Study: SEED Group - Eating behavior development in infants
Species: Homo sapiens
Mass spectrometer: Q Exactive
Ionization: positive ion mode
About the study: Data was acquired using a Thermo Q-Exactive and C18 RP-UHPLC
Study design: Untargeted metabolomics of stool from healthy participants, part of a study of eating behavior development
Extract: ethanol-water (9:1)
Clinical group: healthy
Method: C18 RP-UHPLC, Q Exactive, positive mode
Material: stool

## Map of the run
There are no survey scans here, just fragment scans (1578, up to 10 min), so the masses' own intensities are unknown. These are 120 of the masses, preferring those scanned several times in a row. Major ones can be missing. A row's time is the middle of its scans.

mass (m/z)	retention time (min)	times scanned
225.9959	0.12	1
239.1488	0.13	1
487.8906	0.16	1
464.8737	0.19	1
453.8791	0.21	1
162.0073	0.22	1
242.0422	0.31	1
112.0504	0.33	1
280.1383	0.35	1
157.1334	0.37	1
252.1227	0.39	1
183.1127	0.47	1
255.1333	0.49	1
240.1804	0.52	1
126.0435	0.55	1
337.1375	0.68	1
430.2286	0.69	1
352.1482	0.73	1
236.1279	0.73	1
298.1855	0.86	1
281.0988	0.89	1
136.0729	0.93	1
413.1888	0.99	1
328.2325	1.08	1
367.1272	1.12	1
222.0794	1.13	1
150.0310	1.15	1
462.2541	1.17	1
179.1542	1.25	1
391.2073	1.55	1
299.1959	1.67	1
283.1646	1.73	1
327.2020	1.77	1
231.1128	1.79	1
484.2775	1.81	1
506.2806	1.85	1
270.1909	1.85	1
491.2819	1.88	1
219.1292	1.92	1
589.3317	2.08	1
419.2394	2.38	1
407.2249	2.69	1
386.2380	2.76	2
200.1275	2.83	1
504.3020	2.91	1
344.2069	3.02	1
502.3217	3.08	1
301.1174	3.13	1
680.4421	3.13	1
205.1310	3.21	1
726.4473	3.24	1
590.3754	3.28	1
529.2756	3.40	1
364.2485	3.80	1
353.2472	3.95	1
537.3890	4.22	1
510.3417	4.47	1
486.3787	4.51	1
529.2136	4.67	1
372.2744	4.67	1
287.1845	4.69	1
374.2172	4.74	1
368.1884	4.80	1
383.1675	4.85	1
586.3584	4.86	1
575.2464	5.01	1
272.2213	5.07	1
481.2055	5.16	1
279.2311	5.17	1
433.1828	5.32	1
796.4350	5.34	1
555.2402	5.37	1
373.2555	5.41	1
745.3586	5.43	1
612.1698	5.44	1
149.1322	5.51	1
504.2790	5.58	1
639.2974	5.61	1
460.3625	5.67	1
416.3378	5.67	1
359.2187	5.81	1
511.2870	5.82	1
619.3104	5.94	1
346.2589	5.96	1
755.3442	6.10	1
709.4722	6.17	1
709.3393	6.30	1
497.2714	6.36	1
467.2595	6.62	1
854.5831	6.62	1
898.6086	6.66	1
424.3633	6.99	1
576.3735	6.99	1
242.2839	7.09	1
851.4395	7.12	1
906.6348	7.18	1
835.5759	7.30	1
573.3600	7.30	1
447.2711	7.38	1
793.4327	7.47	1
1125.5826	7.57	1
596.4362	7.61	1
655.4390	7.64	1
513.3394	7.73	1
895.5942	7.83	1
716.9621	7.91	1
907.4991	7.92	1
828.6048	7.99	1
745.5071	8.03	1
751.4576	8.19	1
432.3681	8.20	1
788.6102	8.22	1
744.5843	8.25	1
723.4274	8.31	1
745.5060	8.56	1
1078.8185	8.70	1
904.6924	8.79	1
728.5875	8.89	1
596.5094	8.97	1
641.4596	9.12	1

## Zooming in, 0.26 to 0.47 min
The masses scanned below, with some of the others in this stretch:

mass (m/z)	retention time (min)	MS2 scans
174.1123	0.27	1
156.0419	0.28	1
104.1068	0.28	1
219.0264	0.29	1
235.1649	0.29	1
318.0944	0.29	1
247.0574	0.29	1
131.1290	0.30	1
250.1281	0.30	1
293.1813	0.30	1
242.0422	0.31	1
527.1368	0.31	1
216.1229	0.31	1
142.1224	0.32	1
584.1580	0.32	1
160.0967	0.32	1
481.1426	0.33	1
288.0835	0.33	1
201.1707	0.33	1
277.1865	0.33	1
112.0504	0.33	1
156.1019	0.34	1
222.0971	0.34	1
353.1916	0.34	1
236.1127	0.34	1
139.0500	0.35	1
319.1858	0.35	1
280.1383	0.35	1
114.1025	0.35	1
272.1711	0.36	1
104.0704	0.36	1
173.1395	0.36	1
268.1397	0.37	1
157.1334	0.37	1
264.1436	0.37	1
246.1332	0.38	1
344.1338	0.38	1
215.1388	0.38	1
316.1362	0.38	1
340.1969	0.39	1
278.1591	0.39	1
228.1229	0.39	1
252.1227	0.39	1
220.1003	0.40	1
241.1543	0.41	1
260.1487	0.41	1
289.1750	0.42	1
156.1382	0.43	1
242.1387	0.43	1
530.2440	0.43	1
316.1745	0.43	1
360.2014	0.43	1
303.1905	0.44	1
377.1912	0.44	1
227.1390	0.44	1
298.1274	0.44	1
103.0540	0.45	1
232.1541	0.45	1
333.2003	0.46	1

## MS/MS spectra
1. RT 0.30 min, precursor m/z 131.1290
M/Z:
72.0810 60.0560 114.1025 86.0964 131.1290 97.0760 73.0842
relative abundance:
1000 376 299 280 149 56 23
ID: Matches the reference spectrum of Agmatine. Formula C5H14N4, ion [M+H]+, structure N=C(N)NCCCCN.
Peak assignments:
  131.1290 = C5H15N4+ precursor
  114.1025 = C5H12N3+ loss of NH3
  72.0810 = C4H10N+ loss of CH5N3

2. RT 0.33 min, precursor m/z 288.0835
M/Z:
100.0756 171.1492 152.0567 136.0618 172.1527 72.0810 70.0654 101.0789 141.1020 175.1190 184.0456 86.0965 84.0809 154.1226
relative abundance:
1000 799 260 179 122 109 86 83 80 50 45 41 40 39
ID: Small ions: 136.0618 C5H6N5+, 100.0756 C5H10NO+, 72.0810 C4H10N+, 70.0654 C4H8N+. No formula scored well. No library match.

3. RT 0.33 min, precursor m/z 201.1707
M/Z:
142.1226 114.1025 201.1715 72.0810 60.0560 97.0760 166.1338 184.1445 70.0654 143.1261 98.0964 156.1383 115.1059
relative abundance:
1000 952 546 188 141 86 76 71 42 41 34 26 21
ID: Level 3: related to the [M+NH4]+ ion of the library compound, CC(O)CNCCc1c[nH]cn1, with +CH2 (+14.0157 Da). Ion C9H21N4O+, neutral C9H17N3O. Reads as one more CH2 (methylated form or homolog).
Peak assignments:
  201.1715 = C9H21N4O+ precursor
  184.1445 = C9H18N3O+ loss of NH3
  166.1338 = C9H16N3+ loss of H2O + NH3
  142.1226 = C8H16NO+ loss of CH5N3
  114.1025 = C5H12N3+ loss of C4H9NO
  97.0760 = C5H9N2+
  72.0810 = C4H10N+
  70.0654 = C4H8N+

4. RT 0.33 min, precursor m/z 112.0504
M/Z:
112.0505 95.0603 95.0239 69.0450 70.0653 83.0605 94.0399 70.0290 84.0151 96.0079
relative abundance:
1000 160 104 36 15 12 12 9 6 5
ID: The ion is C4H6N3O+.

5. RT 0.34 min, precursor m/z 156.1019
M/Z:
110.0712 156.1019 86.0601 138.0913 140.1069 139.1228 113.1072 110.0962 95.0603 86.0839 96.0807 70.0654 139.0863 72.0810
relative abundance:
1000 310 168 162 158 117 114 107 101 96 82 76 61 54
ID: C8H14NO2+; most likely C8H13NO2 as [M+H]+. No structure assigned.

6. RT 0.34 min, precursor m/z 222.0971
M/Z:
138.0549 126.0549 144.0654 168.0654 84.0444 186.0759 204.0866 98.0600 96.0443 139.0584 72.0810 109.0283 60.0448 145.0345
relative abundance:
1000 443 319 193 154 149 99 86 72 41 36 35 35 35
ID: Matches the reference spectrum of N-acetylglucosamine. Formula C8H15NO6, ion [M+H]+, structure CC(=O)NC1C(O)OC(CO)C(O)C1O. The isomer N-Acetyl-D-Mannosamine (CC(O)=NC(C=O)C(O)C(O)C(O)CO) fits about as well.
Peak assignments:
  204.0866 = C8H14NO5+ loss of H2O
  186.0759 = C8H12NO4+ loss of 2 H2O
  168.0654 = C8H10NO3+ loss of 3 H2O
  144.0654 = C6H10NO3+ loss of C2H6O3
  138.0549 = C7H8NO2+
  126.0549 = C6H8NO2+
  109.0283 = C6H5O2+
  98.0600 = C5H8NO+
  96.0443 = C5H6NO+
  84.0444 = C4H6NO+
  60.0448 = C2H6NO+

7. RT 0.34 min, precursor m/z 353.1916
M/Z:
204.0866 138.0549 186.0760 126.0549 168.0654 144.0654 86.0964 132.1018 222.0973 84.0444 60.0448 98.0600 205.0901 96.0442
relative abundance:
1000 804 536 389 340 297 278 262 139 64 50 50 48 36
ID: Best ion formula, uncertain: C14H29N2O8+. Another ion of the same compound would help confirm this.
Peak assignments:
  222.0973 = C8H16NO6+
  204.0866 = C8H14NO5+
  186.0760 = C8H12NO4+
  168.0654 = C8H10NO3+
  144.0654 = C6H10NO3+
  138.0549 = C7H8NO2+
  132.1018 = C6H14NO2+
  126.0549 = C6H8NO2+
  98.0600 = C5H8NO+
  86.0964 = C5H12N+
  84.0444 = C4H6NO+
  60.0448 = C2H6NO+

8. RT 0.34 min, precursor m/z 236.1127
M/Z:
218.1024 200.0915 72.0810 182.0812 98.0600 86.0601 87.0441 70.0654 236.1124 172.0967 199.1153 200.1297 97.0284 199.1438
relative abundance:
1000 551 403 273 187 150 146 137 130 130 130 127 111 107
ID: C9H18NO6+; most likely C9H17NO6 as [M+H]+. No structure assigned.
Peak assignments:
  236.1124 = C9H18NO6+ precursor
  218.1024 = C9H16NO5+ loss of H2O
  200.0915 = C9H14NO4+ loss of 2 H2O
  182.0812 = C9H12NO3+ loss of 3 H2O
  172.0967 = C8H14NO3+ loss of CH2O2 + H2O
  98.0600 = C5H8NO+
  97.0284 = C5H5O2+
  87.0441 = C4H7O2+
  86.0601 = C4H8NO+
  72.0810 = C4H10N+
  70.0654 = C4H8N+

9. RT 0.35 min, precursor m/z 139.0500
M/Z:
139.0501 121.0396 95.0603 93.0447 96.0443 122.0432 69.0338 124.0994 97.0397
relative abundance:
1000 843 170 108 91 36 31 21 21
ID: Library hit: Urocanic acid; C6H6N2O2; [M+H]+; C(=O)(O)C=Cc1c[nH]cn1. Stereochemistry is not determined.
Peak assignments:
  139.0501 = C6H7N2O2+ precursor
  121.0396 = C6H5N2O+ loss of H2O
  97.0397 = C4H5N2O+ loss of C2H2O
  95.0603 = C5H7N2+ loss of CO2
  93.0447 = C5H5N2+ loss of CH2O2

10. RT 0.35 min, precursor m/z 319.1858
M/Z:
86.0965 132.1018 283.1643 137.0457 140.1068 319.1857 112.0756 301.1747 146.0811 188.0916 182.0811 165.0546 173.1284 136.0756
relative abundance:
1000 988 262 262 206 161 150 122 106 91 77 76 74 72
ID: C14H27N2O6+; most likely C14H26N2O6 as [M+H]+. No structure assigned.
Peak assignments:
  319.1857 = C14H27N2O6+ precursor
  301.1747 = C14H25N2O5+ loss of H2O
  283.1643 = C14H23N2O4+ loss of 2 H2O
  188.0916 = C8H14NO4+
  173.1284 = C8H17N2O2+
  165.0546 = C9H9O3+
  146.0811 = C6H12NO3+
  140.1068 = C8H14NO+
  136.0756 = C8H10NO+
  132.1018 = C6H14NO2+
  112.0756 = C6H10NO+
  86.0965 = C5H12N+

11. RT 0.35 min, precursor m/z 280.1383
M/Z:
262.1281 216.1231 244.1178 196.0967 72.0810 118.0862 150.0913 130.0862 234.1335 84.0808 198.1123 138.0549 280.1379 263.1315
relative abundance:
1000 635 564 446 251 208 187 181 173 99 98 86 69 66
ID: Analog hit: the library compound | CC(C)(C)C(N)C(=O)OCC(=O)C(O)C(O)C(O)CO | [M+H]+ | delta -14.0157 | -CH2. Likely C11H21NO7, observed as [M+H]+. Treat the relationship as a lead only.
Peak assignments:
  280.1379 = C11H22NO7+ precursor
  262.1281 = C11H20NO6+ loss of H2O
  244.1178 = C11H18NO5+ loss of 2 H2O
  234.1335 = C10H20NO5+ loss of CH2O2
  216.1231 = C10H18NO4+ loss of CH2O2 + H2O
  198.1123 = C10H16NO3+
  196.0967 = C10H14NO3+
  150.0913 = C9H12NO+
  130.0862 = C6H12NO2+
  118.0862 = C5H12NO2+
  84.0808 = C5H10N+
  72.0810 = C4H10N+

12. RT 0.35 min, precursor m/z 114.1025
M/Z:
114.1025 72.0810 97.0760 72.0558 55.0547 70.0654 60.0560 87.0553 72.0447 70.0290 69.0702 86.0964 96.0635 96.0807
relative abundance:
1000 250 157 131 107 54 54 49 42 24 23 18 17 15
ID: Elutes with scan 1, and together they fit one molecule, C5H14N4, as [M+H]+ there and [M+H-NH3]+ here. So this ion is probably C5H12N3+.
Peak assignments:
  114.1025 = C5H12N3+ precursor
  97.0760 = C5H9N2+ loss of NH3
  72.0810 = C4H10N+ loss of CH2N2
  70.0654 = C4H8N+ loss of CH4N2
  55.0547 = C4H7+ loss of CH5N3

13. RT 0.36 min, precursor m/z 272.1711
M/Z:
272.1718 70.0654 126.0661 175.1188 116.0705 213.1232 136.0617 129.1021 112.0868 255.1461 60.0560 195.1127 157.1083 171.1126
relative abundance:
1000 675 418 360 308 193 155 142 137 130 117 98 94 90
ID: Formula C11H21N5O3, ion [M+H]+. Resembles Prolylarginine (C(=O)(O)C(CCCNC(=N)N)NC(=O)C1CCCN1) but not peak for peak; possibly an isomer.
Peak assignments:
  272.1718 = C11H22N5O3+ precursor
  255.1461 = C11H19N4O3+ loss of NH3
  213.1232 = C10H17N2O3+ loss of CH5N3
  195.1127 = C10H15N2O2+ loss of CH7N3O
  175.1188 = C6H15N4O2+ loss of C5H7NO
  157.1083 = C6H13N4O+
  136.0617 = C5H6N5+
  116.0705 = C5H10NO2+
  112.0868 = C5H10N3+
  70.0654 = C4H8N+

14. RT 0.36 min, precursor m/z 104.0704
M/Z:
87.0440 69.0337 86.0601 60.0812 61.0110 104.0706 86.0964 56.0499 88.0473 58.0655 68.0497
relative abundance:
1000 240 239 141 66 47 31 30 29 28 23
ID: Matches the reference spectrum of gamma-Aminobutyric acid. Formula C4H9NO2, ion [M+H]+, structure NCCCC(=O)O. Alternative with the same formula: 3-aminoisobutanoic acid (CC(CN)C(=O)O).
Peak assignments:
  104.0706 = C4H10NO2+ precursor
  87.0440 = C4H7O2+ loss of NH3
  86.0601 = C4H8NO+ loss of H2O
  69.0337 = C4H5O+ loss of H2O + NH3
  68.0497 = C4H6N+ loss of 2 H2O
  60.0812 = C3H10N+ loss of CO2

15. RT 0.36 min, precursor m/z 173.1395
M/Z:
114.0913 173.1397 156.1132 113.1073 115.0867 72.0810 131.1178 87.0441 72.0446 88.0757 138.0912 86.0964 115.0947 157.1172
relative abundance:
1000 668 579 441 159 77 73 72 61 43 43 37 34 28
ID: Putatively Acetylagmatine (C7H16N4O, [M+H]+): CC(=O)NCCCCN=C(N)N.
Peak assignments:
  173.1397 = C7H17N4O+ precursor
  156.1132 = C7H14N3O+ loss of NH3
  131.1178 = C6H15N2O+ loss of CH2N2
  115.0867 = C5H11N2O+ loss of C2H6N2
  114.0913 = C6H12NO+ loss of CH5N3
  113.1073 = C6H13N2+ loss of CH4N2O

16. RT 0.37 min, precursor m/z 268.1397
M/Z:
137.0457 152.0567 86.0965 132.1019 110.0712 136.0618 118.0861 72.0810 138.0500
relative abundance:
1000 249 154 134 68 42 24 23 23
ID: C11H18N5O3+; most likely C11H17N5O3 as [M+H]+. No structure assigned.
Peak assignments:
  152.0567 = C5H6N5O+
  137.0457 = C5H5N4O+
  136.0618 = C5H6N5+
  132.1019 = C6H14NO2+
  110.0712 = C5H8N3+
  86.0965 = C5H12N+

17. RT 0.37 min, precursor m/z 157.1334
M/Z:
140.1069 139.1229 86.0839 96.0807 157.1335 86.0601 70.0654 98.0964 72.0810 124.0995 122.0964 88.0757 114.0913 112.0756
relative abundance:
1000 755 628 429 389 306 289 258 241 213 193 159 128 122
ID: The ion is C8H17N2O+.
Peak assignments:
  157.1335 = C8H17N2O+ precursor
  140.1069 = C8H14NO+ loss of NH3
  139.1229 = C8H15N2+ loss of H2O
  122.0964 = C8H12N+ loss of H2O + NH3
  114.0913 = C6H12NO+ loss of C2H5N
  112.0756 = C6H10NO+ loss of C2H7N
  98.0964 = C6H12N+ loss of C2H5NO
  96.0807 = C6H10N+ loss of C2H7NO
  88.0757 = C4H10NO+ loss of C4H7N
  86.0601 = C4H8NO+ loss of C4H9N
  72.0810 = C4H10N+ loss of C4H7NO
  70.0654 = C4H8N+ loss of C4H9NO

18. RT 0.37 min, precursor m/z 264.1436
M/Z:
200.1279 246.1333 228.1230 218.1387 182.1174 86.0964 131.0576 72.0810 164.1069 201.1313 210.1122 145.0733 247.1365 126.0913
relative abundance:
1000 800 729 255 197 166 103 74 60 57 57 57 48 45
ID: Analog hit: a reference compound | CC(C)CC(NC(C=O)C(O)C(O)C(O)CO)C(=O)O | [M+H]+ | delta -30.0106 | -CH2O. So [M+H]+ of C11H21NO6. Treat the relationship as a lead only.
Peak assignments:
  246.1333 = C11H20NO5+ loss of H2O
  228.1230 = C11H18NO4+ loss of 2 H2O
  218.1387 = C10H20NO4+ loss of CH2O2
  210.1122 = C11H16NO3+ loss of 3 H2O
  200.1279 = C10H18NO3+ loss of CH2O2 + H2O
  182.1174 = C10H16NO2+
  164.1069 = C10H14NO+
  86.0964 = C5H12N+

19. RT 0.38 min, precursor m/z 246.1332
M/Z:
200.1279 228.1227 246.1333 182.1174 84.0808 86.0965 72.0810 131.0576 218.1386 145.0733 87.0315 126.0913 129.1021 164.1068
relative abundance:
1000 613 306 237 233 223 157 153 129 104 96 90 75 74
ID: Comes out with scan 18, and the two masses fit one molecule, C11H21NO6, as [M+H]+ there and [M+H-H2O]+ here. The ion is then C11H20NO5+.
Peak assignments:
  246.1333 = C11H20NO5+ precursor
  228.1227 = C11H18NO4+ loss of H2O
  218.1386 = C10H20NO4+ loss of CO
  200.1279 = C10H18NO3+ loss of CH2O2
  182.1174 = C10H16NO2+ loss of CH2O2 + H2O
  164.1068 = C10H14NO+
  126.0913 = C7H12NO+
  86.0965 = C5H12N+
  84.0808 = C5H10N+
  72.0810 = C4H10N+

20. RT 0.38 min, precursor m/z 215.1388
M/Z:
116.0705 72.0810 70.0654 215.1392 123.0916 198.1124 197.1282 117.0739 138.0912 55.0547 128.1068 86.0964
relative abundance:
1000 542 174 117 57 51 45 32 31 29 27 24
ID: Level 2: Valylproline | C10H18N2O3 | [M+H]+ | OC(=O)C1CCCN1C(=O)C(N)C(C)C.
Peak assignments:
  215.1392 = C10H19N2O3+ precursor
  116.0705 = C5H10NO2+ loss of C5H9NO
  86.0964 = C5H12N+
  72.0810 = C4H10N+ valine immonium
  70.0654 = C4H8N+ pyrrolinium (proline/pyrrolidine immonium)
  55.0547 = C4H7+

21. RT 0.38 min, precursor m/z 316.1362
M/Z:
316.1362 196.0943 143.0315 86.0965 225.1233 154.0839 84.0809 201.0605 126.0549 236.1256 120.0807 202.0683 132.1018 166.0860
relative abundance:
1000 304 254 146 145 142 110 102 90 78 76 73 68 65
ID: Elutes with scan 13, and the two masses fit one molecule, C11H21N5O3, as [M+H]+ there and [M+2Na-H]+ here. Going by this scan only: C12H23NNaO7+; most likely C12H23NO7 as [M+Na]+. No structure assigned. A better scan would help confirm this.
Peak assignments:
  316.1362 = C12H23NNaO7+ precursor
  236.1256 = C11H19NNaO3+ loss of CH4O4
  202.0683 = C6H13NNaO5+
  196.0943 = C8H15NNaO3+
  166.0860 = C9H12NO2+
  154.0839 = C6H13NNaO2+
  143.0315 = C4H8NaO4+
  132.1018 = C6H14NO2+
  126.0549 = C6H8NO2+
  120.0807 = C8H10N+
  86.0965 = C5H12N+
  84.0809 = C5H10N+
Structure candidates for C12H23NO7 [M+Na]+, most likely first:
  CC(C)CC(NC(C=O)C(O)C(O)C(O)CO)C(=O)O 12%
  CCC(C)C(NC(C=O)C(O)C(O)C(O)CO)C(=O)O (in silico) 9%
  CC(C)CC(NC1OC(CO)C(O)C(O)C1O)C(=O)O 3%
  none of these 76%

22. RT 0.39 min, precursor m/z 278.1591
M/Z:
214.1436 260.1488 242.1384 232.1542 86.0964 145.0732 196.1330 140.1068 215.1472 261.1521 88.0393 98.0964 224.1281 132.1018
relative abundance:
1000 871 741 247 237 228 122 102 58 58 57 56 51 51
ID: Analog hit: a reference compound | CC(C)CC(NC(C=O)C(O)C(O)C(O)CO)C(=O)O | [M+H]+ | delta -15.9949 | -O. Formula C12H23NO6, [M+H]+. The formula is firmer than the structure.
Peak assignments:
  260.1488 = C12H22NO5+ loss of H2O
  242.1384 = C12H20NO4+ loss of 2 H2O
  232.1542 = C11H22NO4+ loss of CH2O2
  224.1281 = C12H18NO3+ loss of 3 H2O
  214.1436 = C11H20NO3+ loss of CH2O2 + H2O
  196.1330 = C11H18NO2+
  140.1068 = C8H14NO+
  132.1018 = C6H14NO2+
  86.0964 = C5H12N+

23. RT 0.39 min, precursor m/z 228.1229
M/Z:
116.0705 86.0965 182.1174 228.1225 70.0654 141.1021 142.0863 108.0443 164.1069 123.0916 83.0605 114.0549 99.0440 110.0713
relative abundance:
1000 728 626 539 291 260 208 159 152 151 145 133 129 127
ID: Appears at about the same time as scan 18, and together they fit one molecule, C11H21NO6, as [M+H]+ there and [M+H-2H2O]+ here. The ion is then C11H18NO4+.
Peak assignments:
  228.1225 = C11H18NO4+ precursor
  182.1174 = C10H16NO2+ loss of CH2O2
  164.1069 = C10H14NO+ loss of CH2O2 + H2O
  142.0863 = C7H12NO2+ loss of C4H6O2
  116.0705 = C5H10NO2+
  114.0549 = C5H8NO2+
  108.0443 = C6H6NO+
  99.0440 = C5H7O2+
  86.0965 = C5H12N+
  70.0654 = C4H8N+

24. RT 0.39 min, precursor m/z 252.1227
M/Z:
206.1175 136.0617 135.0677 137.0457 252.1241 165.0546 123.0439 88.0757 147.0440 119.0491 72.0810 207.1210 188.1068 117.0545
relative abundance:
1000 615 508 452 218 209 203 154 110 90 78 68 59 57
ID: C13H18NO4+; most likely C13H17NO4 as [M+H]+. No structure assigned. Likely class: Carboxylic acids and derivatives.
Peak assignments:
  252.1241 = C13H18NO4+ precursor
  206.1175 = C12H16NO2+ loss of CH2O2
  188.1068 = C12H14NO+ loss of CH2O2 + H2O
  165.0546 = C9H9O3+ loss of C4H9NO
  147.0440 = C9H7O2+
  135.0677 = C8H9NO+•
  123.0439 = C7H7O2+
  119.0491 = C8H7O+
  117.0545 = C5H9O3+
  88.0757 = C4H10NO+
  72.0810 = C4H10N+
Structure candidates for C13H17NO4 [M+H]+, most likely first:
  CC(=O)C(C)NC(Cc1ccc(O)cc1)C(=O)O (in silico) 17%
  CC(C)(C=O)NC(Cc1ccc(O)cc1)C(=O)O (in silico) 3%
  none of these 80%

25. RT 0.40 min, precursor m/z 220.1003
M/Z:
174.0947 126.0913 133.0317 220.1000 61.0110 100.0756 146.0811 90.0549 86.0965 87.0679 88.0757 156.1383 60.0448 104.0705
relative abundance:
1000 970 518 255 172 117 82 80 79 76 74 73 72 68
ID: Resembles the [M+H]+ spectrum of N-lactoyl-Methionine (CSCCC(NC(=O)C(C)O)C(=O)O, m/z 222.0795); the precursor differs by +CH2 -O. So [M+H]+ of C9H17NO3S. The scaffold is a hypothesis.
Peak assignments:
  220.1000 = C9H18NO3S+ precursor
  174.0947 = C8H16NOS+ loss of CH2O2
  133.0317 = C5H9O2S+ loss of C4H9NO
  126.0913 = C7H12NO+ loss of C2H6O2S
  100.0756 = C5H10NO+
  61.0110 = C2H5S+

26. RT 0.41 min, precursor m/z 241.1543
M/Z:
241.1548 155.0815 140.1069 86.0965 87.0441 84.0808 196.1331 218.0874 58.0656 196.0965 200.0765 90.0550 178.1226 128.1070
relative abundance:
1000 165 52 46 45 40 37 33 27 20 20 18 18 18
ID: The ion is C12H21N2O3+.
Peak assignments:
  241.1548 = C12H21N2O3+ precursor
  196.1331 = C11H18NO2+ loss of CH3NO
  196.0965 = C10H14NO3+ loss of C2H7N
  178.1226 = C11H16NO+ loss of CH5NO2
  155.0815 = C7H11N2O2+ loss of C5H10O
  140.1069 = C8H14NO+
  128.1070 = C7H14NO+
  90.0550 = C3H8NO2+
  87.0441 = C4H7O2+
  86.0965 = C5H12N+
  84.0808 = C5H10N+
  58.0656 = C3H8N+

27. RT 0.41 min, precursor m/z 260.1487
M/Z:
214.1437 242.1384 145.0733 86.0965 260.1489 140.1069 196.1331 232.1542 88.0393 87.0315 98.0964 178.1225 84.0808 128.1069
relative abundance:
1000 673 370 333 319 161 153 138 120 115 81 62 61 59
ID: Elutes with scan 22, and the two masses fit one molecule, C12H23NO6, as [M+H]+ there and [M+H-H2O]+ here. So this ion is probably C12H22NO5+.
Peak assignments:
  260.1489 = C12H22NO5+ precursor
  242.1384 = C12H20NO4+ loss of H2O
  232.1542 = C11H22NO4+ loss of CO
  214.1437 = C11H20NO3+ loss of CH2O2
  196.1331 = C11H18NO2+ loss of CH2O2 + H2O
  178.1225 = C11H16NO+
  140.1069 = C8H14NO+
  128.1069 = C7H14NO+
  98.0964 = C6H12N+
  88.0393 = C3H6NO2+
  86.0965 = C5H12N+
  84.0808 = C5H10N+

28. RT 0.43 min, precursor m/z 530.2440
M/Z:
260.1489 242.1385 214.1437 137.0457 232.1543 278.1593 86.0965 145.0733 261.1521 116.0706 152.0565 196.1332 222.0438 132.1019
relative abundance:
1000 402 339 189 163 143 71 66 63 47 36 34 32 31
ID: Small ions: 137.0457 C5H5N4O+, 86.0965 C5H12N+. No formula scored well. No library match.

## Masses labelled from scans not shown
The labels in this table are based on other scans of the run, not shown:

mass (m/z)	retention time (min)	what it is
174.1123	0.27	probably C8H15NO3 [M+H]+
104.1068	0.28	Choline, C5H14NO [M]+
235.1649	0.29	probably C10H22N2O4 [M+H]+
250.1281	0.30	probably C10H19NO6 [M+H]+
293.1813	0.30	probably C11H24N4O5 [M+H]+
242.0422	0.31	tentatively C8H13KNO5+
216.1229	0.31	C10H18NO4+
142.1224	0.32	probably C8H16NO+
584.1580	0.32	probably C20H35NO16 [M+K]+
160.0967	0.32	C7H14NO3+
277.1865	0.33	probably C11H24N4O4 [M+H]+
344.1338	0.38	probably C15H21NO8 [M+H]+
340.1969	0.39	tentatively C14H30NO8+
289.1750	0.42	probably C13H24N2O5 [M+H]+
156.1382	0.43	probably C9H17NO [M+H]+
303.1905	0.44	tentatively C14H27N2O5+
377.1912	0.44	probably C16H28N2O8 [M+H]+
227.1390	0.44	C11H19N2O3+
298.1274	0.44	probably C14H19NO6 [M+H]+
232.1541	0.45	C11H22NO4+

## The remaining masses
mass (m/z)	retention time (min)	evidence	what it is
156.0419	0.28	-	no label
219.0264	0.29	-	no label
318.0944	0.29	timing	probably [M+K]+ of the molecule that gives 280.1383 (C11H21NO7)
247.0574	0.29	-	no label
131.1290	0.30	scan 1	putatively Agmatine, C5H14N4 [M+H]+
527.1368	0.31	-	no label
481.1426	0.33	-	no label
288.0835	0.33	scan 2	no label
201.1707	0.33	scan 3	probably C9H17N3O [M+NH4]+
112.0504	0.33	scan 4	probably C4H6N3O+
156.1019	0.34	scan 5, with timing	probably [M+H-H2O]+ of the molecule that gives 174.1123 (C8H15NO3)
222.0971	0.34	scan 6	putatively N-acetylglucosamine or an isomer, C8H15NO6 [M+H]+
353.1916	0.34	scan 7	tentatively C14H29N2O8+
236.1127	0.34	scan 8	probably C9H17NO6 [M+H]+
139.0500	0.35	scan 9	putatively Urocanic acid, C6H6N2O2 [M+H]+
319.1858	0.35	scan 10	probably C14H26N2O6 [M+H]+
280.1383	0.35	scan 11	probably C11H21NO7 [M+H]+
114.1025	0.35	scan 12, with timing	probably [M+H-NH3]+ of the molecule that gives 131.1290 (putatively Agmatine)
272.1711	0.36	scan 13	tentatively Prolylarginine or an isomer, C11H21N5O3 [M+H]+
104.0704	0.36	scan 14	putatively gamma-Aminobutyric acid or an isomer, C4H9NO2 [M+H]+
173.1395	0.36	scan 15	putatively Acetylagmatine, C7H16N4O [M+H]+
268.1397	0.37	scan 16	probably C11H17N5O3 [M+H]+
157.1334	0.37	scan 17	C8H17N2O+
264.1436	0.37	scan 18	probably C11H21NO6 [M+H]+
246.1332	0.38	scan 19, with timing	probably [M+H-H2O]+ of the molecule that gives 264.1436 (C11H21NO6)
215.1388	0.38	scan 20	putatively Valylproline, C10H18N2O3 [M+H]+
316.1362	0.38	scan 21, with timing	probably C12H23NO7 [M+Na]+, though it may just be [M+2Na-H]+ of the molecule that gives 272.1711 (tentatively Prolylarginine or an isomer)
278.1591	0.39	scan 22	probably C12H23NO6 [M+H]+
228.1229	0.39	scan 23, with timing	probably [M+H-2H2O]+ of the molecule that gives 264.1436 (C11H21NO6)
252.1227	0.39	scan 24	probably C13H17NO4 [M+H]+
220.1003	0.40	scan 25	probably C9H17NO3S [M+H]+
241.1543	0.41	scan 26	C12H21N2O3+
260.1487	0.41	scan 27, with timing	probably [M+H-H2O]+ of the molecule that gives 278.1591 (C12H23NO6)
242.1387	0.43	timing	probably [M+H-2H2O]+ of the molecule that gives 278.1591 (C12H23NO6)
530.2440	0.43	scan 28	no label
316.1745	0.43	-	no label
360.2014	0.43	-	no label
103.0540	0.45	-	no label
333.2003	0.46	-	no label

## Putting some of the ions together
- At 0.27 min, 2 masses probably come from one molecule, C8H15NO3: 174.1123 [M+H]+ and 156.1019 [M+H-H2O]+.
- At 0.30 min, 2 masses probably come from one molecule, putatively Agmatine (C5H14N4): 131.1290 [M+H]+ and 114.1025 [M+H-NH3]+.
- At 0.35 min, 2 masses probably come from one molecule, C11H21NO7: 280.1383 [M+H]+ and 318.0944 [M+K]+.
- At 0.37 min, 3 masses probably come from one molecule, C11H21NO6: 264.1436 [M+H]+, 246.1332 [M+H-H2O]+ and 228.1229 [M+H-2H2O]+.
- At 0.39 min, 3 masses probably come from one molecule, C12H23NO6: 278.1591 [M+H]+, 260.1487 [M+H-H2O]+ and 242.1387 [M+H-2H2O]+.